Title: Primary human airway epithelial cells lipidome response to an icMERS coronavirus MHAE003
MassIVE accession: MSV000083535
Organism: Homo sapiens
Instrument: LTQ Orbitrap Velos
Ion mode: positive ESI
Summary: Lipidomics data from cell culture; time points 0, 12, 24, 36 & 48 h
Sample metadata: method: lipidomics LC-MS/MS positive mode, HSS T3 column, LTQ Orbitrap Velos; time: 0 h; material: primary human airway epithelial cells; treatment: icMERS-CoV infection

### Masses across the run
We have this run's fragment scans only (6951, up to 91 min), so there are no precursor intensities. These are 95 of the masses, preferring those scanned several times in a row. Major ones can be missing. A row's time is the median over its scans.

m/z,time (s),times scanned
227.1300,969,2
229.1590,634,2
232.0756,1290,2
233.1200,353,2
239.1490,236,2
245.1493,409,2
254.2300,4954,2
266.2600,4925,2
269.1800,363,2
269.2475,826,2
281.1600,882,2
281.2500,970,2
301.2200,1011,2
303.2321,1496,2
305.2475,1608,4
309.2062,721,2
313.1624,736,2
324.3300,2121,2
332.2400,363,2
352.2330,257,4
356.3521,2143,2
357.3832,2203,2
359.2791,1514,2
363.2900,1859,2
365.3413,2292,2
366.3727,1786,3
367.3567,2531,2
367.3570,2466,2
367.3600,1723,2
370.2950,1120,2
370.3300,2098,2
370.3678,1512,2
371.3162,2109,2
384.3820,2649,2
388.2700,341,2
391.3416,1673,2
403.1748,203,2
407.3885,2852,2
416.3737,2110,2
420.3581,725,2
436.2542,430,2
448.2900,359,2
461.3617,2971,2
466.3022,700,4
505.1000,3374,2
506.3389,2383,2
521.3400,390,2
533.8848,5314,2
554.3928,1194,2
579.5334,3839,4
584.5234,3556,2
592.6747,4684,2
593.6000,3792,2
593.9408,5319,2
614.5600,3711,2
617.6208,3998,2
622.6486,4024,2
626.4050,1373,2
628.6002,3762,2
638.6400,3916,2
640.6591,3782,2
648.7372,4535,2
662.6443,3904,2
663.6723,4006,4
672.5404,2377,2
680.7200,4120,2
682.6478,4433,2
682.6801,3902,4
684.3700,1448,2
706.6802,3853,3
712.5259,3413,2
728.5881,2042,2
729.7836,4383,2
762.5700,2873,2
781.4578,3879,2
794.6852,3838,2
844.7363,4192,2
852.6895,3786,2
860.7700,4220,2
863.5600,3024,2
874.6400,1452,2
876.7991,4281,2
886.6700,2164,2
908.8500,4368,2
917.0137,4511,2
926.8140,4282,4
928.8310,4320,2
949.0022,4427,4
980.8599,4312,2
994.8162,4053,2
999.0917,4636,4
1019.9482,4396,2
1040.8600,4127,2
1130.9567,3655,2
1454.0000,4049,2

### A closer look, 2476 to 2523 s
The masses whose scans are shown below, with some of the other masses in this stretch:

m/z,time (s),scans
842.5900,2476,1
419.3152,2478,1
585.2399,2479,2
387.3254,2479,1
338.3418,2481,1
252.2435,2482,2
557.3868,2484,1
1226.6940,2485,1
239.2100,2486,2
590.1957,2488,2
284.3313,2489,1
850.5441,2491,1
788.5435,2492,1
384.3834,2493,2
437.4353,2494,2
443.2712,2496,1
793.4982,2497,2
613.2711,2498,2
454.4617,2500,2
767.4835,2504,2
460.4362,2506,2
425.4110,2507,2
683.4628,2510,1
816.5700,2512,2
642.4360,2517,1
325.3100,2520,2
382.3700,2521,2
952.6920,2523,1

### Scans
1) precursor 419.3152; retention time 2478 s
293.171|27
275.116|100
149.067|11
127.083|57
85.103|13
Tentative composition C26H43O4+. A better scan would help confirm this. Some main peaks are unassigned, so the spectrum may be mixed.

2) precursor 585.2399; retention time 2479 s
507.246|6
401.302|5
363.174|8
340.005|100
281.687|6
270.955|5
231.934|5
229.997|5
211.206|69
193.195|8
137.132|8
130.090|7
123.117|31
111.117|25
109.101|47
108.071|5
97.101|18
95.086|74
Low-mass fragments fit 137.132 C10H17+, 123.117 C9H15+, 111.117 C8H15+, 109.101 C8H13+, 97.101 C7H13+, 95.086 C7H11+.

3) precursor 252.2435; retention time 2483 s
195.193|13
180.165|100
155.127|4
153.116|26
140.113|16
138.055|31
Ion formula C15H30N3+; adduct and structure open. A better scan would help confirm this. Some main peaks are unassigned, so the spectrum may be mixed.

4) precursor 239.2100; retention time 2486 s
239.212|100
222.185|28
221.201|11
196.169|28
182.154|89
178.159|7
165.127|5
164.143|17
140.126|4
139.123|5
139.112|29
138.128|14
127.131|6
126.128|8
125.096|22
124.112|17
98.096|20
Likely formula C14H26N2O ([M+H]+, ion C14H27N2O+). Estimated probability 0.71.
Peaks:
- 239.212: C14H27N2O+ precursor
- 222.185: C14H24NO+ loss of NH3
- 221.201: C14H25N2+ loss of H2O
- 196.169: C12H22NO+ loss of C2H5N
- 182.154: C11H20NO+ loss of C3H7N
- 178.159: C12H20N+ loss of C2H7NO
- 165.127: C11H17O+ loss of C3H10N2
- 164.143: C11H18N+ loss of C3H9NO
- 139.123: C8H15N2+
- 139.112: C9H15O+
- 138.128: C9H16N+
- 126.128: C8H16N+
- 125.096: C8H13O+
- 124.112: C8H14N+
- 98.096: C6H12N+

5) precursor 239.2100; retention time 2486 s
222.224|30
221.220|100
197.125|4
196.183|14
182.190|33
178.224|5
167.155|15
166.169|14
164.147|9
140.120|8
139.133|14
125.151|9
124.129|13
Ion formula C14H27N2O+; adduct and structure open. A better scan would help confirm this. Some main peaks are unassigned, so the spectrum may be mixed.

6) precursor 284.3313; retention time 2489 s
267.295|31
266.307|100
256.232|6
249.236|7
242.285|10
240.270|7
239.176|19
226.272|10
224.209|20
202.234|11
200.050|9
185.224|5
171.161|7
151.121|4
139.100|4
Tentative composition C19H42N+. Some main peaks are unassigned, so the spectrum may be mixed.

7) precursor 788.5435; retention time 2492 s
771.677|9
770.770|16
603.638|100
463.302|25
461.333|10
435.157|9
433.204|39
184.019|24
Tentative composition C42H79NO10P+. Some main peaks are unassigned, so the spectrum may be mixed.

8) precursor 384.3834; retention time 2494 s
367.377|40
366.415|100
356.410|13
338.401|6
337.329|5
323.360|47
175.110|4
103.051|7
Tentative composition C24H50NO2+. Some main peaks are unassigned, so the spectrum may be mixed.

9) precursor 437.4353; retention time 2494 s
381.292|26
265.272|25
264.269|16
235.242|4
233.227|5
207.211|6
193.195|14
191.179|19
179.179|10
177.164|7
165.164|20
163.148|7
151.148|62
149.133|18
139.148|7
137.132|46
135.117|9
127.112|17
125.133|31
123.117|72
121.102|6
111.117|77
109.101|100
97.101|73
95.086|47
Likely formula C29H56O2 ([M+H]+, ion C29H57O2+). Estimated probability 0.86.
Peaks:
- 235.242: C17H31+
- 233.227: C17H29+
- 207.211: C15H27+
- 193.195: C14H25+
- 191.179: C14H23+
- 179.179: C13H23+
- 177.164: C13H21+
- 165.164: C12H21+
- 163.148: C12H19+
- 151.148: C11H19+
- 149.133: C11H17+
- 139.148: C10H19+
- 137.132: C10H17+
- 135.117: C10H15+
- 127.112: C8H15O+
- 125.133: C9H17+
- 123.117: C9H15+
- 121.102: C9H13+
- 111.117: C8H15+
- 109.101: C8H13+
- 97.101: C7H13+
- 95.086: C7H11+

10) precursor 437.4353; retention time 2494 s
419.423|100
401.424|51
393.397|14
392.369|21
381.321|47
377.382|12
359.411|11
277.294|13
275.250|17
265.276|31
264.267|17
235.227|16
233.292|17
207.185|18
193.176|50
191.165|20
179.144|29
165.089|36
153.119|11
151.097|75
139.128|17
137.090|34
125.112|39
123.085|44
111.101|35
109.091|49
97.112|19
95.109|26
Tentative composition C29H57O2+. Some main peaks are unassigned, so the spectrum may be mixed.

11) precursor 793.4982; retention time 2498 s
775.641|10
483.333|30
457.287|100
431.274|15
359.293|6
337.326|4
Tentative composition C42H75NaO10P+.
Peaks:
- 457.287: C26H43NaO3P+

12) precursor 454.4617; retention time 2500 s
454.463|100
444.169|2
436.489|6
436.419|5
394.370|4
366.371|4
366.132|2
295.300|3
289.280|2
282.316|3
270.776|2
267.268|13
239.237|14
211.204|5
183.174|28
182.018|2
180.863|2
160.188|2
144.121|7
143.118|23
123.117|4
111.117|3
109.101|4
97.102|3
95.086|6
Tentative composition C29H60NO2+. This ion alone may not settle the call. Estimated probability 0.70.
Peaks:
- 454.463: C29H60NO2+ precursor
- 366.371: C24H48NO+ loss of C5H12O
- 295.300: C20H39O+
- 282.316: C19H40N+
- 267.268: C18H35O+
- 239.237: C16H31O+
- 183.174: C12H23O+
- 123.117: C9H15+
- 111.117: C8H15+
- 109.101: C8H13+
- 97.102: C7H13+
- 95.086: C7H11+

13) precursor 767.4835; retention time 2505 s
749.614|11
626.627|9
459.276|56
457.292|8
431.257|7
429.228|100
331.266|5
Ion formula C40H73NaO10P+; adduct and structure open. A better scan would help confirm this.

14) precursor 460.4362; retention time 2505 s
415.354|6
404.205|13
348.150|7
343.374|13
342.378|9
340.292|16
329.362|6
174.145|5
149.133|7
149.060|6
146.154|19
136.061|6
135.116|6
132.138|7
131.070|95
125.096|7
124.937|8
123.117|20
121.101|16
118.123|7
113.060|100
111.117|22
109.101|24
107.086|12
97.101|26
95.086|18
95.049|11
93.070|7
Ranked ion formulas (unconfirmed): C27H58NO4+ 0.46. Low-mass fragments fit 149.133 C11H17+, 146.154 C8H20NO+, 135.116 C10H15+, 132.138 C7H18NO+, 125.096 C8H13O+, 123.117 C9H15+, 121.101 C9H13+, 118.123 C6H16NO+, 111.117 C8H15+, 109.101 C8H13+, 107.086 C8H11+, 97.101 C7H13+, 95.086 C7H11+, 93.070 C7H9+.

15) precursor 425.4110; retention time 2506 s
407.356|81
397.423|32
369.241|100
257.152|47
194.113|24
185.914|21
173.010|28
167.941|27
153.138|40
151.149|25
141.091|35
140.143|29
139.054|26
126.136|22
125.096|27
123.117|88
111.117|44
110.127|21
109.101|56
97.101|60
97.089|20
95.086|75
Low-mass fragments fit 151.149 C11H19+, 141.091 C8H13O2+, 140.143 C9H18N+, 123.117 C9H15+, 111.117 C8H15+, 109.101 C8H13+, 97.101 C7H13+, 95.086 C7H11+.

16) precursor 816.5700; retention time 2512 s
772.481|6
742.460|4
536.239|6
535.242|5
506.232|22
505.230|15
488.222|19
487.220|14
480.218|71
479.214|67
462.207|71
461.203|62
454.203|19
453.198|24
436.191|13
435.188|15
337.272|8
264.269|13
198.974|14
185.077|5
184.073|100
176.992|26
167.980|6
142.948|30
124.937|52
Tentative composition C44H83NO10P+. A better scan would help confirm this.

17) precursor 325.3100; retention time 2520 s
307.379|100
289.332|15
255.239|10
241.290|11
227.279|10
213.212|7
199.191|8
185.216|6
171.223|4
Ion formula C21H41O2+; adduct and structure open. A better scan would help confirm this. Some main peaks are unassigned, so the spectrum may be mixed.

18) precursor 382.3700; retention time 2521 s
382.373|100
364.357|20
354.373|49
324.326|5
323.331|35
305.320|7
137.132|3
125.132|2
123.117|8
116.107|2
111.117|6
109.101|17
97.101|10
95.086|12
Ranked ion formulas (unconfirmed): C24H48NO2+ 0.85. Top candidate: [M+H]+ of C24H47NO2. If C24H48NO2+: peaks explained: 364.357 C24H46NO+, 354.373 C23H48NO+, 324.326 C21H42NO+, 323.331 C22H43O+, 305.320 C22H41+, 137.132 C10H17+, 125.132 C9H17+, 123.117 C9H15+, 116.107 C6H14NO+, 111.117 C8H15+, 109.101 C8H13+, 97.101 C7H13+, 95.086 C7H11+.

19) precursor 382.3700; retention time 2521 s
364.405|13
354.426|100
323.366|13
Tentative composition C24H48NO2+. Some main peaks are unassigned, so the spectrum may be mixed.

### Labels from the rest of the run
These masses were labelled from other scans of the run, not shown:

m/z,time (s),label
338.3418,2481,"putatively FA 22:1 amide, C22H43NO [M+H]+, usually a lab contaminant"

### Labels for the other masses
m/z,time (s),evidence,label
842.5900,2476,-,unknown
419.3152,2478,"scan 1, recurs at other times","tentatively C26H43O4+ (the spectrum may be mixed) (perhaps background, or a peak's tail)"
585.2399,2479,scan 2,unknown
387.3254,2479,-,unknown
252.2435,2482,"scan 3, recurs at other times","probably C15H30N3+ (the spectrum may be mixed) (perhaps background, or a peak's tail)"
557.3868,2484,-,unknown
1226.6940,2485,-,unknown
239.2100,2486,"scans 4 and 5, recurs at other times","probably C14H26N2O [M+H]+ (perhaps background, or a peak's tail)"
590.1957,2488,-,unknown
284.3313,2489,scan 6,tentatively C19H42N+ (the spectrum may be mixed)
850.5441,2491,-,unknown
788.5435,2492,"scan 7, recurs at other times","tentatively C42H79NO10P+ (the spectrum may be mixed) (perhaps background, or a peak's tail)"
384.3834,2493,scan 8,tentatively C24H50NO2+ (the spectrum may be mixed)
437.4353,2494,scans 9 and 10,probably C29H56O2 [M+H]+
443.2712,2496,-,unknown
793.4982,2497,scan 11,tentatively C42H75NaO10P+
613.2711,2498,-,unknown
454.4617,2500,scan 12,tentatively C29H60NO2+
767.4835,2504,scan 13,probably C40H73NaO10P+
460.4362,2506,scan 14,unknown
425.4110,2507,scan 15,unknown
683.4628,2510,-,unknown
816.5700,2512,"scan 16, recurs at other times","tentatively C44H83NO10P+ (perhaps background, or a peak's tail)"
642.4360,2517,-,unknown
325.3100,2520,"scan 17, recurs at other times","probably C21H41O2+ (the spectrum may be mixed) (perhaps background, or a peak's tail)"
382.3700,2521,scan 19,tentatively C24H48NO2+ (the spectrum may be mixed)
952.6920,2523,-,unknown